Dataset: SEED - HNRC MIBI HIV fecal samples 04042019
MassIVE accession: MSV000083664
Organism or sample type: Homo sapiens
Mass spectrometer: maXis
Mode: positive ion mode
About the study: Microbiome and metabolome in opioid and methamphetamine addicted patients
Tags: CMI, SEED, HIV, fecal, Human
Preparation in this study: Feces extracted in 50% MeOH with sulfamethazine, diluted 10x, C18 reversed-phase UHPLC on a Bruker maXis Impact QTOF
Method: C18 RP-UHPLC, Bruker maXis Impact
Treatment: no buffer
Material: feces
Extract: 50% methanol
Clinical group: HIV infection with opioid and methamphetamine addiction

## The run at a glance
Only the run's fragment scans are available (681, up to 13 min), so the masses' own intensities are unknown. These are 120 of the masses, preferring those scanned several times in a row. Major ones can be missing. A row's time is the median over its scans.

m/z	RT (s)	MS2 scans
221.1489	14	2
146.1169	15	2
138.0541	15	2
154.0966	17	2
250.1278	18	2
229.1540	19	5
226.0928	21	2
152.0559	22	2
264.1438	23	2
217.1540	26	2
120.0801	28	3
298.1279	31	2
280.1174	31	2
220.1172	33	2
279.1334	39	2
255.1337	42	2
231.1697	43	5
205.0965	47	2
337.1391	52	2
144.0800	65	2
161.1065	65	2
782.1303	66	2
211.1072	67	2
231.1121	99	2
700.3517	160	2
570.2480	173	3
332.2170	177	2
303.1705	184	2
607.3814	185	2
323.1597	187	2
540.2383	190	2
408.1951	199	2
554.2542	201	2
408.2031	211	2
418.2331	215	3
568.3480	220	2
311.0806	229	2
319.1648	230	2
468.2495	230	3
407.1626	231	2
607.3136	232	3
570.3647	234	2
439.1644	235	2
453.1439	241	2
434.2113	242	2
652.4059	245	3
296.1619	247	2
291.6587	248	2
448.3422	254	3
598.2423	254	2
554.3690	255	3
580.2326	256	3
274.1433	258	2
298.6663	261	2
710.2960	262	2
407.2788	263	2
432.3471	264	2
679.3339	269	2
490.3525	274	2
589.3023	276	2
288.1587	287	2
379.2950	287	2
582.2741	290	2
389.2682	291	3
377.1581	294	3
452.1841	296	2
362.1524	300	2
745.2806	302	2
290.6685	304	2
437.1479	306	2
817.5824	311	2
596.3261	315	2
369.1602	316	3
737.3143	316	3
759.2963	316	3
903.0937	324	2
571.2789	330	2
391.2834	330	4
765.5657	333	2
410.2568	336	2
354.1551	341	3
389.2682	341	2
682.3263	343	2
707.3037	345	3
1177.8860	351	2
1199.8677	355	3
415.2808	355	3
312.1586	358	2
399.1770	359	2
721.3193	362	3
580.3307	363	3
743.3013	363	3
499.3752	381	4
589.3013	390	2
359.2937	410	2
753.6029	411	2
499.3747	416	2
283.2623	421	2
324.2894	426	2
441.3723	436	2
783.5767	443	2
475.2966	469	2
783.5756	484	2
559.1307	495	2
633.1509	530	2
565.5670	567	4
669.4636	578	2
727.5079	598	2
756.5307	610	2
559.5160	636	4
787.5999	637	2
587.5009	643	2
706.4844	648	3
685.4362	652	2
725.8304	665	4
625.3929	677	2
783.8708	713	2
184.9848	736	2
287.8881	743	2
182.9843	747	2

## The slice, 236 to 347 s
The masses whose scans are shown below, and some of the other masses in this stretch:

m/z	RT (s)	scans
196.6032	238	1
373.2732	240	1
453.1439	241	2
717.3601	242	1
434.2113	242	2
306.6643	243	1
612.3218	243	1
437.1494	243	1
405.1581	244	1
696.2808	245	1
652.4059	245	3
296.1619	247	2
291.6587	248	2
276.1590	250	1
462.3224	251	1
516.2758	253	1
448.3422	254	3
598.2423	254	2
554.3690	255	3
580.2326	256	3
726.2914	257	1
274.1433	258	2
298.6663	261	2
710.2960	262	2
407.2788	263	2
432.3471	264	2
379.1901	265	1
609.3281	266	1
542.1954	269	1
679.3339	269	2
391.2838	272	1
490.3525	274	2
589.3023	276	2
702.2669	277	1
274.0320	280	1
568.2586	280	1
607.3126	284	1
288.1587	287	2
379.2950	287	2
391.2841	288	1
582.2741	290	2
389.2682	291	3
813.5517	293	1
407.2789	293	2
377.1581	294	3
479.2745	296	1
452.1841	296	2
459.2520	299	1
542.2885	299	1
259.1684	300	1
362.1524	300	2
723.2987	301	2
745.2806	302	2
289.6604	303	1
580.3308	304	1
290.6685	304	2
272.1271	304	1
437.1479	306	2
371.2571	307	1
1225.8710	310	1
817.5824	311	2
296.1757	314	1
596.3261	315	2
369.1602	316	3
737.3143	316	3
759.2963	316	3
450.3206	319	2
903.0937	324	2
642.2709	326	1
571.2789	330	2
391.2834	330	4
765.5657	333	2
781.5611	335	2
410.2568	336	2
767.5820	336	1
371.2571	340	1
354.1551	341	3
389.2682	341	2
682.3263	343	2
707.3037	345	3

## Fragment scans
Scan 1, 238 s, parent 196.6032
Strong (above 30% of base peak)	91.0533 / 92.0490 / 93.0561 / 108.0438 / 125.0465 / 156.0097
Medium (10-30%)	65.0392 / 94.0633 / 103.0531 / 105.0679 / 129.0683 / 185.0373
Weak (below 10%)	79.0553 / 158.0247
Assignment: No annotation.

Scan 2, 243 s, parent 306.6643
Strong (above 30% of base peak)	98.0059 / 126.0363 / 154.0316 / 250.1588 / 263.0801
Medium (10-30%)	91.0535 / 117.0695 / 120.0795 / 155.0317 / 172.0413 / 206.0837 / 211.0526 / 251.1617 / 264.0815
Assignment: By mass alone: 91.0535 C7H7+. Often a marker: 91.0535 (benzyl or tropylium); isomers are possible.

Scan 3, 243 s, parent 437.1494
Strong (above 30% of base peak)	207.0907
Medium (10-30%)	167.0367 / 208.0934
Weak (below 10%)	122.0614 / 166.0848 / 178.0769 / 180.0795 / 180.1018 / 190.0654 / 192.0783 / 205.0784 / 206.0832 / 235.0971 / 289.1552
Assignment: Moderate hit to Losartan carboxylic acid, CCCCc1nc(Cl)c(C(=O)O)n1Cc1ccc(-c2ccccc2-c2nn[nH]n2)cc1; C22H21ClN6O2 as [M+H]+. The formula is firmer than the structure.
Peak formulas, by exact mass:
167.0367 C8H8ClN2+
180.0795 C13H10N+
192.0783 C8H15ClNO2+
207.0907 C14H11N2+

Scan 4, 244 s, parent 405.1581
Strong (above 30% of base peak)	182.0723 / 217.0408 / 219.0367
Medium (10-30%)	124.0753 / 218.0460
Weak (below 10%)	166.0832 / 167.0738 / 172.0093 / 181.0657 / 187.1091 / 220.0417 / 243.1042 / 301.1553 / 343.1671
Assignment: Likely formula C21H25ClN2O4 ([M+H]+, ion C21H26ClN2O4+). (p = 0.94).
Peak formulas, by exact mass:
124.0753 C7H10NO+
182.0723 C10H13ClN+
217.0408 C13H10ClO+ (C8H16N2O3 lost)
Candidates for C21H25ClN2O4 [M+H]+, with the chance of each:
O=C(O)COCCN1CCN(C(c2ccc(Cl)cc2)c2cccc(O)c2)CC1 (in silico) 0.14
O=C(O)COCCN1CCN(C(c2ccccc2)c2ccc(Cl)c(O)c2)CC1 (in silico) 0.08
not listed 0.78

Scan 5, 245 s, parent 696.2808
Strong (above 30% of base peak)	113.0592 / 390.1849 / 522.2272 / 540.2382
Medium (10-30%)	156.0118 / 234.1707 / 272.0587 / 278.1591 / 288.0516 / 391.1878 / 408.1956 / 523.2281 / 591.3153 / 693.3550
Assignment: No annotation.

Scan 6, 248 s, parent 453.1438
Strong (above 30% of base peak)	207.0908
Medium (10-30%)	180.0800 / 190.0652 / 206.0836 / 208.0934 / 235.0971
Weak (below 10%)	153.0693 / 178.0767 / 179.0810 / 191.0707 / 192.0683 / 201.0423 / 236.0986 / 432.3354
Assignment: Ion formula C22H22ClN6O3+; adduct and structure open. (p = 0.93).
Peak formulas, by exact mass:
153.0693 C12H9+
180.0800 C13H10N+
190.0652 C14H8N+
207.0908 C14H11N2+

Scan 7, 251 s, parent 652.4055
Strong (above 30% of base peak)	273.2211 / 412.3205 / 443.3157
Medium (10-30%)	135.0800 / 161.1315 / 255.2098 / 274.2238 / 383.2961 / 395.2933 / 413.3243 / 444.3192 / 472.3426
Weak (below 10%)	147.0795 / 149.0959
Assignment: Best ion formula, uncertain: C35H58NO10+. (p = 0.59).
Peak formulas, by exact mass:
135.0800 C9H11O+
147.0795 C10H11O+
149.0959 C10H13O+
161.1315 C12H17+
255.2098 C19H27+
273.2211 C19H29O+
395.2933 C27H39O2+
412.3205 C27H42NO2+
443.3157 C28H43O4+

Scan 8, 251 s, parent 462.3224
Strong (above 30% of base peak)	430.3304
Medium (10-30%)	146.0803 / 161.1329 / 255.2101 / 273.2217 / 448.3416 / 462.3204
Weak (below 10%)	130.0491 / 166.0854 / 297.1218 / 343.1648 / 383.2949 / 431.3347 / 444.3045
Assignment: By mass alone: 146.0803 C6H12NO3+, 130.0491 C5H8NO3+.

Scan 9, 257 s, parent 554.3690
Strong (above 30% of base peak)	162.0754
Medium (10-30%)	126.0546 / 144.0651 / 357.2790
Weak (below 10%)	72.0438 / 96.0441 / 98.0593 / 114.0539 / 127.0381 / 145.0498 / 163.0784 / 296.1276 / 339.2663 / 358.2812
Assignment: Likely formula C30H51NO8 ([M+H]+, ion C30H52NO8+). (p = 0.88).
Peak formulas, by exact mass:
72.0438 C3H6NO+
96.0441 C5H6NO+
98.0593 C5H8NO+
126.0546 C6H8NO2+
144.0651 C6H10NO3+
162.0754 C6H12NO4+
357.2790 C24H37O2+ (C6H15NO6 lost)

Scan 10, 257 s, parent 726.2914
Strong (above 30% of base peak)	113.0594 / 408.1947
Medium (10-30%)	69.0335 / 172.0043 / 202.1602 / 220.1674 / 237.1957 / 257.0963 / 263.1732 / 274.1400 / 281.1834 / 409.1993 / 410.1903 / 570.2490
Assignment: By mass alone: 113.0594 C6H9O2+, 69.0335 C4H5O+.

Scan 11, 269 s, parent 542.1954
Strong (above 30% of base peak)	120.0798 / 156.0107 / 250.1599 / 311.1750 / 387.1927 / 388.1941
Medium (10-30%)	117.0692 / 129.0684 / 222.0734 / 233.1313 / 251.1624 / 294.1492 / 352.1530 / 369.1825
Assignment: By mass alone: 129.0684 C10H9+, 120.0798 C8H10N+, 117.0692 C9H9+. Often a marker: 120.0798 (phenylalanine immonium); isomers are possible.

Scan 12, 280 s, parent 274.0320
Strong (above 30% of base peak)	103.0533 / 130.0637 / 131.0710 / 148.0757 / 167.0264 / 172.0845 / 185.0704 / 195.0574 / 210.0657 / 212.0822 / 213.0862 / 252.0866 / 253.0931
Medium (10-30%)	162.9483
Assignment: Unassigned.

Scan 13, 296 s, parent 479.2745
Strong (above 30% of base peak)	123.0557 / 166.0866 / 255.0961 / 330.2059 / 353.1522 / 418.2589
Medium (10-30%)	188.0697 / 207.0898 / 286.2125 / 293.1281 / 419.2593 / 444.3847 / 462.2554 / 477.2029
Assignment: Best ion formula, uncertain: C25H39N2O7+. This scan alone may not settle the call. (p = 0.87).
Peak formulas, by exact mass:
188.0697 C11H10NO2+
207.0898 C14H11N2+
255.0961 C11H15N2O5+
330.2059 C20H28NO3+ (C5H11NO4 lost)
418.2589 C24H36NO5+ (CH3NO2 lost)

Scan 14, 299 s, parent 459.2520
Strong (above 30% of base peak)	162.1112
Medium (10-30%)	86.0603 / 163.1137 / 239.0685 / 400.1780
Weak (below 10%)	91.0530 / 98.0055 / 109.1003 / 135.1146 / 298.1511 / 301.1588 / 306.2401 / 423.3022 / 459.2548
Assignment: Tentative formulas, best first: C22H39N2O6S+, score 0.09. Mass differences fit C3H9N to 400.1780. By mass alone: 86.0603 C4H8NO+.

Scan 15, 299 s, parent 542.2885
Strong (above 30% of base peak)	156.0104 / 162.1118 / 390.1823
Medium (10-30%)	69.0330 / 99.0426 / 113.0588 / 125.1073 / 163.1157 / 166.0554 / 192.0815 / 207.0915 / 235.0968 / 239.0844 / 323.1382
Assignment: By mass alone: 162.1118 C7H16NO3+, 125.1073 C7H13N2+.

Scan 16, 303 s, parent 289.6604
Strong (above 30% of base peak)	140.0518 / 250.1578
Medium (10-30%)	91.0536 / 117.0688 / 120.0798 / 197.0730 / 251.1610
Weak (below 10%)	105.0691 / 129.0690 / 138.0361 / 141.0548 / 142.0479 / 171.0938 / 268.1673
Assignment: Not annotated.

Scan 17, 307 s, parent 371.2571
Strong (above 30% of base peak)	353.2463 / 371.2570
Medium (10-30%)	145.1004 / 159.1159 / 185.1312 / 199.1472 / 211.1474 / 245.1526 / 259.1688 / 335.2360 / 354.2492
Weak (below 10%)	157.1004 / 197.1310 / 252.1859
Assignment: Ion formula C24H35O3+; adduct and structure open. (p = 1.00).
Peak formulas, by exact mass:
145.1004 C11H13+
157.1004 C12H13+
159.1159 C12H15+
185.1312 C14H17+ (C10H18O3 lost)
197.1310 C15H17+ (C9H18O3 lost)
199.1472 C15H19+ (C9H16O3 lost)
211.1474 C16H19+ (C8H16O3 lost)
245.1526 C16H21O2+ (C8H14O lost)
252.1859 C19H24+•
259.1688 C17H23O2+ (C7H12O lost)
335.2360 C24H31O+ (2 H2O lost)
353.2463 C24H33O2+ (H2O lost)
371.2570 C24H35O3+ precursor

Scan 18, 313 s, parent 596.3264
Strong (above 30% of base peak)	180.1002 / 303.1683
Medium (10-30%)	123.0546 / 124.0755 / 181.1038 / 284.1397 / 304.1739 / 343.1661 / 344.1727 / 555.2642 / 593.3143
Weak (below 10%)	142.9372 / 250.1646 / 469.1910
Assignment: Likely formula C32H45N5O4S ([M+H]+, ion C32H46N5O4S+). This scan alone may not settle the call. (p = 0.80).
Peak formulas, by exact mass:
123.0546 C6H7N2O+
124.0755 C7H10NO+
180.1002 C10H14NO2+
250.1646 C12H20N5O+
284.1397 C13H22N3O2S+
303.1683 C17H23N2O3+
Candidates for C32H45N5O4S [M+H]+, with the chance of each:
CC(C)C(NC(=O)N(C)Cc1csc(C(C)(C)O)n1)C(=O)NC(Cc1ccccc1)CC(O)C(N)Cc1ccccc1 0.40
CC(C)C1=NC(CN(C)C(=O)NC(C(=O)NC(Cc2ccccc2)CC(O)C(N)Cc2ccccc2)C(C)C)=CS1=O 0.03
not listed 0.57

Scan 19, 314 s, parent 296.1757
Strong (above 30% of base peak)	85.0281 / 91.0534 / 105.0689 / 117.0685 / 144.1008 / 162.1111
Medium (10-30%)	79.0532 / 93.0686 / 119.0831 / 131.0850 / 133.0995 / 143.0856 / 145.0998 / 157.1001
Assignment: By mass alone: 157.1001 C12H13+, 145.0998 C11H13+, 143.0856 C11H11+, 131.0850 C10H11+, 117.0685 C9H9+, 105.0689 C8H9+, 93.0686 C7H9+, 91.0534 C7H7+, 85.0281 C4H5O2+, 79.0532 C6H7+. Often a marker: 91.0534 (benzyl or tropylium); isomers are possible.

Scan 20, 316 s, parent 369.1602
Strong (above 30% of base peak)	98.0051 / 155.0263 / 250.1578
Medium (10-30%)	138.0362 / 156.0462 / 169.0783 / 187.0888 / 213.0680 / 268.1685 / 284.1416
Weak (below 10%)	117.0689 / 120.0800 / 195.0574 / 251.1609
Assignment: By mass alone: 120.0800 C8H10N+, 117.0689 C9H9+.

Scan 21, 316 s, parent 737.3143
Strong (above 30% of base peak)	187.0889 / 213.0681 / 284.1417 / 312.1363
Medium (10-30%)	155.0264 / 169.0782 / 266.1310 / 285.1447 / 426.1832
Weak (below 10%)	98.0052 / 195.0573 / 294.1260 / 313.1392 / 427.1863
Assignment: Tentatively Hydroxy Ritonavir, CC(C)C(NC(=O)N(C)Cc1csc(C(C)(C)O)n1)C(=O)NC(Cc1ccccc1)CC(O)C(Cc1ccccc1)NC(=O)OCc1cncs1 (C37H48N6O6S2, [M+H]+). (p = 0.67).
Peak formulas, by exact mass:
98.0052 C4H4NS+
155.0264 C6H7N2OS+
169.0782 C8H13N2S+
187.0889 C8H15N2OS+
195.0573 C9H11N2OS+
266.1310 C13H20N3OS+
Candidates for C37H48N6O6S2 [M+H]+, with the chance of each:
Hydroxy Ritonavir, CC(C)C(NC(=O)N(C)Cc1csc(C(C)(C)O)n1)C(=O)NC(Cc1ccccc1)CC(O)C(Cc1ccccc1)NC(=O)OCc1cncs1 0.67
not listed 0.33

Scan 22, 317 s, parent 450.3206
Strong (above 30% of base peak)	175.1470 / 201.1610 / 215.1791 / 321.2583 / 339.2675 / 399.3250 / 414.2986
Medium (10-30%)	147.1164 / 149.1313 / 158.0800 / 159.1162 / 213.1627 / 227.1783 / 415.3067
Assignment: Ion formula C26H44NO5+; adduct and structure open. (p = 1.00). Likely class: Steroids and steroid derivatives.
Peak formulas, by exact mass:
147.1164 C11H15+
149.1313 C11H17+
158.0800 C7H12NO3+
159.1162 C12H15+
175.1470 C13H19+
213.1627 C16H21+
215.1791 C16H23+
227.1783 C17H23+
339.2675 C24H35O+
414.2986 C26H40NO3+ (2 H2O lost)
415.3067 C26H41NO3+•

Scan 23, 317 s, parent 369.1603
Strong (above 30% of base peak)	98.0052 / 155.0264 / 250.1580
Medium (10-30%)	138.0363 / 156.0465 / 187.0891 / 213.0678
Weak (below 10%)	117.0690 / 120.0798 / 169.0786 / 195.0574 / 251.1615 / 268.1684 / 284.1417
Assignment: By mass alone: 120.0798 C8H10N+, 117.0690 C9H9+.

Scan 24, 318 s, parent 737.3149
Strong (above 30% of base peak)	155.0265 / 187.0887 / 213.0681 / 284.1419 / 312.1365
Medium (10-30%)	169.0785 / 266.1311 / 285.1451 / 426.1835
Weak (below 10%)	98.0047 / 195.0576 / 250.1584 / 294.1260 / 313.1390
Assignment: Tentatively Hydroxy Ritonavir, CC(C)C(NC(=O)N(C)Cc1csc(C(C)(C)O)n1)C(=O)NC(Cc1ccccc1)CC(O)C(Cc1ccccc1)NC(=O)OCc1cncs1 (C37H48N6O6S2, [M+H]+). (p = 0.67).
Peak formulas, by exact mass:
98.0047 C4H4NS+
155.0265 C6H7N2OS+
169.0785 C8H13N2S+
187.0887 C8H15N2OS+
195.0576 C9H11N2OS+
266.1311 C13H20N3OS+
Candidates for C37H48N6O6S2 [M+H]+, with the chance of each:
Hydroxy Ritonavir, CC(C)C(NC(=O)N(C)Cc1csc(C(C)(C)O)n1)C(=O)NC(Cc1ccccc1)CC(O)C(Cc1ccccc1)NC(=O)OCc1cncs1 0.67
not listed 0.33

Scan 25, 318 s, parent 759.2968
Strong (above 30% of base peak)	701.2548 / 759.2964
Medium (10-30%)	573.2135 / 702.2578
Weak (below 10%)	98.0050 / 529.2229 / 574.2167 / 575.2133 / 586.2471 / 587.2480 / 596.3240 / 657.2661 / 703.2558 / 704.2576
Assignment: Elutes with scan 21, and the two masses fit one molecule, C37H48N6O6S2, as [M+H]+ there and [M+Na]+ here. So this ion is probably C37H48N6NaO6S2+.

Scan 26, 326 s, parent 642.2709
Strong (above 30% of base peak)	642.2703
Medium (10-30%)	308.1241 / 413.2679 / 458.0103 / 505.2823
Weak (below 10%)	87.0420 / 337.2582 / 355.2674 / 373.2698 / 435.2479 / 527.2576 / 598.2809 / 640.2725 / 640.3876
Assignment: Mass differences fit CO2 to 598.2809.

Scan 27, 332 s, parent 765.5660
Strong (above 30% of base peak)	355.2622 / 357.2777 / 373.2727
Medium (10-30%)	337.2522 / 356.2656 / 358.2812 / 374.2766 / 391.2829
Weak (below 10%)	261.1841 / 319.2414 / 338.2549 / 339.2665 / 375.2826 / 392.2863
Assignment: Best ion formula, uncertain: C48H77O7+. (p = 0.76).
Peak formulas, by exact mass:
261.1841 C17H25O2+
319.2414 C24H31+
337.2522 C24H33O+
339.2665 C24H35O+
355.2622 C24H35O2+
357.2777 C24H37O2+
373.2727 C24H37O3+
391.2829 C24H39O4+

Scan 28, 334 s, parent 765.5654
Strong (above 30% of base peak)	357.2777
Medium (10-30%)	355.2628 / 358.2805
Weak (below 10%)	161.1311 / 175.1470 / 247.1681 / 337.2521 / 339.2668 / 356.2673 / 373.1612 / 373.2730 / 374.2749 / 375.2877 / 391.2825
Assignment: Best ion formula, uncertain: C48H77O7+. (p = 0.76).
Peak formulas, by exact mass:
339.2668 C24H35O+
355.2628 C24H35O2+
357.2777 C24H37O2+
373.2730 C24H37O3+
375.2877 C24H39O3+

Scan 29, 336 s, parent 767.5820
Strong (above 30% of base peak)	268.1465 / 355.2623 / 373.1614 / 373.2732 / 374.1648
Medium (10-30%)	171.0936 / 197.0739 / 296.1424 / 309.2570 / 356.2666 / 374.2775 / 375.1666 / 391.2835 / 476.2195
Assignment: Best ion formula, uncertain: C48H79O7+. (p = 0.54).
Peak formulas, by exact mass:
309.2570 C23H33+
355.2623 C24H35O2+
373.1614 C21H25O6+
373.2732 C24H37O3+
391.2835 C24H39O4+

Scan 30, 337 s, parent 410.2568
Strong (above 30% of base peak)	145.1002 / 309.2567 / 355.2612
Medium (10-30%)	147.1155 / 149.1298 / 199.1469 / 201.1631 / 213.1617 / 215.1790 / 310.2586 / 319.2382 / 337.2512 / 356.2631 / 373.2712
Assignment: By mass alone: 147.1155 C11H15+, 145.1002 C11H13+.

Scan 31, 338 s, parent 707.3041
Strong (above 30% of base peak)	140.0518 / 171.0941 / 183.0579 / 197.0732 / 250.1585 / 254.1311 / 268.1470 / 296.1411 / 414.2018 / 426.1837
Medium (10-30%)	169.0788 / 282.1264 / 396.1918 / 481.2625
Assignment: Likely formula C36H46N6O5S2 ([M+H]+, ion C36H47N6O5S2+). (p = 0.99).
Peak formulas, by exact mass:
140.0518 C7H10NS+
169.0788 C8H13N2S+
171.0941 C8H15N2S+
183.0579 C8H11N2OS+
197.0732 C9H13N2OS+
254.1311 C12H20N3OS+
268.1470 C13H22N3OS+
Candidates for C36H46N6O5S2 [M+H]+, with the chance of each:
CC(C)c1nc(CNC(=O)NC(C(=O)NC(Cc2ccccc2)CC(O)C(Cc2ccccc2)NC(=O)OCc2cncs2)C(C)C)cs1 0.26
CC(C)c1nc(CN(C)C(=O)NC(C(=O)NC(Cc2ccccc2)CC(O)C(Cc2ccccc2)NC(=O)Oc2cncs2)C(C)C)cs1 (in silico) 0.04
CC(C)c1nc(CNC(=O)NC(C(=O)NC(Cc2ccccc2)C(O)CC(Cc2ccccc2)NC(=O)OCc2cncs2)C(C)C)cs1 (in silico) 0.03
not listed 0.67

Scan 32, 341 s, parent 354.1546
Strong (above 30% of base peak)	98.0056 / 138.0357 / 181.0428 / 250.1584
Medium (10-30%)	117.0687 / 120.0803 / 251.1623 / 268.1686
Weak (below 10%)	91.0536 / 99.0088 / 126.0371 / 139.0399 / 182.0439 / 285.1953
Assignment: By mass alone: 120.0803 C8H10N+, 117.0687 C9H9+, 91.0536 C7H7+. Often a marker: 120.0803 (phenylalanine immonium); isomers are possible.

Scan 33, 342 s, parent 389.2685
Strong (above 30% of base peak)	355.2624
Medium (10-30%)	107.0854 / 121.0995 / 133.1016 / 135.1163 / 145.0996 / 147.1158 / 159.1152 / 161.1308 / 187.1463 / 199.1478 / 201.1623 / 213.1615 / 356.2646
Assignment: Ion formula C24H37O4+; adduct and structure open. (p = 1.00).
Peak formulas, by exact mass:
107.0854 C8H11+
121.0995 C9H13+
135.1163 C10H15+
145.0996 C11H13+
147.1158 C11H15+
159.1152 C12H15+
161.1308 C12H17+
187.1463 C14H19+
199.1478 C15H19+ (C9H18O4 lost)
201.1623 C15H21+ (C9H16O4 lost)
213.1615 C16H21+ (C8H16O4 lost)

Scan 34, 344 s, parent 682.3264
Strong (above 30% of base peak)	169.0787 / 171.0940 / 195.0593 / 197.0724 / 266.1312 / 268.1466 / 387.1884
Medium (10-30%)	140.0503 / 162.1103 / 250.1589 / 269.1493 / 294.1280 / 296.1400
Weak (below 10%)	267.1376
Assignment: Likely formula C35H47N5O7S ([M+H]+, ion C35H48N5O7S+). (p = 0.90).
Peak formulas, by exact mass:
169.0787 C8H13N2S+
171.0940 C8H15N2S+
195.0593 C5H11N2O6+
197.0724 C9H13N2OS+
250.1589 C18H20N+
266.1312 C13H20N3OS+
267.1376 C18H19O2+
268.1466 C13H22N3OS+
Candidates for C35H47N5O7S [M+H]+, with the chance of each:
CC(C)c1nc(CN(C)C(=O)NC(C(=O)NC(Cc2ccccc2)CC(O)C(Cc2ccccc2)NC(=O)OCC(=O)O)C(C)C)cs1 (in silico) 0.19
CC(C)c1nc(CN(C)C(=O)NC(C(=O)NC(Cc2ccccc2)C(O)CC(Cc2ccccc2)NC(=O)OCC(=O)O)C(C)C)cs1 (in silico) 0.04
not listed 0.77

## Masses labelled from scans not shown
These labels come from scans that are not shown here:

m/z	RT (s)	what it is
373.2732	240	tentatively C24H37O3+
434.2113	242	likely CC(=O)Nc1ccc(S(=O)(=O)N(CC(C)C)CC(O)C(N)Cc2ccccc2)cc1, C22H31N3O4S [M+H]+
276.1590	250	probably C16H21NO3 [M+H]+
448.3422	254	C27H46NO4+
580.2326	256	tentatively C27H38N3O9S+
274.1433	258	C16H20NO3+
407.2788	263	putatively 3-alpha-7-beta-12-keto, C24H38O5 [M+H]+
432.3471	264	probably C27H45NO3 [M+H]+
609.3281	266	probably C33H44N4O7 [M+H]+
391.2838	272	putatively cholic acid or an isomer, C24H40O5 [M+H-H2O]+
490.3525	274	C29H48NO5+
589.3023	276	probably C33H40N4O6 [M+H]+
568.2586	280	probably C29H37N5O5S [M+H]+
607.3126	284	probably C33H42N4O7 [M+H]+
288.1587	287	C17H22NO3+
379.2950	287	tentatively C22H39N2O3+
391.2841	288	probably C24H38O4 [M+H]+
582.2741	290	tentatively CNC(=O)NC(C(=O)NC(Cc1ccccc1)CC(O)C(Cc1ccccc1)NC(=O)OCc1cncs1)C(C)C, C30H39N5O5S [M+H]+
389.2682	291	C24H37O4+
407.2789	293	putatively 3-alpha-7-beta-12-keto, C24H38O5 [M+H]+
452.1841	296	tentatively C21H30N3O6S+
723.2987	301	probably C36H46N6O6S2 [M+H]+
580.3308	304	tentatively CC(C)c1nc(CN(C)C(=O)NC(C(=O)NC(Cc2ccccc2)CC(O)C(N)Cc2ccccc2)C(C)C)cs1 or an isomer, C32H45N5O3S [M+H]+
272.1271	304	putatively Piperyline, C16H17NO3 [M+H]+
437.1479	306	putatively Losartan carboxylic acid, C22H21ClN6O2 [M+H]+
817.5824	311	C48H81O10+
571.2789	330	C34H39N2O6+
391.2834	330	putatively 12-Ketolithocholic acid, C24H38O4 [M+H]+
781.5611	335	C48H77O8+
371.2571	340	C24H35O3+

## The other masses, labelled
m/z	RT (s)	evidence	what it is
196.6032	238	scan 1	unassigned
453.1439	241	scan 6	C22H22ClN6O3+
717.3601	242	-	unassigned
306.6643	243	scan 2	unassigned
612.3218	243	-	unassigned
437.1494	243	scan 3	tentatively Losartan carboxylic acid or an isomer, C22H21ClN6O2 [M+H]+
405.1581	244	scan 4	probably C21H25ClN2O4 [M+H]+
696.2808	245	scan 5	unassigned
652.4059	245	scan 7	tentatively C35H58NO10+
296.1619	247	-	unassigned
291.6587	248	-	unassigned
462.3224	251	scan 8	unassigned
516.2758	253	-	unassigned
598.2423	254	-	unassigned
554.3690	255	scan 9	probably C30H51NO8 [M+H]+
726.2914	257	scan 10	unassigned
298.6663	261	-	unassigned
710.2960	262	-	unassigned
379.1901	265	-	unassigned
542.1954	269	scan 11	unassigned
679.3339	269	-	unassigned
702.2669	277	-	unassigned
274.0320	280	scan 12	unassigned
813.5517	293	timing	probably [2M+H]+ of the molecule that gives 407.2789 (putatively 3-alpha-7-beta-12-keto)
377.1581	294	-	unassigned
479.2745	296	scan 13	tentatively C25H39N2O7+
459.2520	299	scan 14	unassigned
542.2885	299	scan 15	unassigned
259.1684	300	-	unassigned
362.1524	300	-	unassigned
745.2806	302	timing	probably [M+Na]+ of the molecule that gives 723.2987 (C36H46N6O6S2)
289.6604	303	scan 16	unassigned
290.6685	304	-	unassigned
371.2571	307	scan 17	C24H35O3+
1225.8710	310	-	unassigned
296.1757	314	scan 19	unassigned
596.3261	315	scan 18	probably C32H45N5O4S [M+H]+
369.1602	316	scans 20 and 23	unassigned
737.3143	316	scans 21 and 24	tentatively Hydroxy Ritonavir, C37H48N6O6S2 [M+H]+
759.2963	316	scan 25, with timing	probably [M+Na]+ of the molecule that gives 737.3143 (tentatively Hydroxy Ritonavir)
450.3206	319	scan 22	C26H44NO5+
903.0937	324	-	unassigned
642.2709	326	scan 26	unassigned
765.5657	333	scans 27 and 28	tentatively C48H77O7+
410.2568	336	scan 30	unassigned
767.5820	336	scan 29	tentatively C48H79O7+
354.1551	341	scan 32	unassigned
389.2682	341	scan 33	C24H37O4+
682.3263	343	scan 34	probably C35H47N5O7S [M+H]+
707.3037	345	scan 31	probably C36H46N6O5S2 [M+H]+

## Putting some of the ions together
- At 293 s, 2 masses probably come from one molecule, putatively 3-alpha-7-beta-12-keto (C24H38O5): 407.2789 [M+H]+ and 813.5517 [2M+H]+.
- At 301 s, 2 masses probably come from one molecule, C36H46N6O6S2: 723.2987 [M+H]+ and 745.2806 [M+Na]+.
- At 316 s, 2 masses probably come from one molecule, tentatively Hydroxy Ritonavir (C37H48N6O6S2): 737.3143 [M+H]+ and 759.2963 [M+Na]+.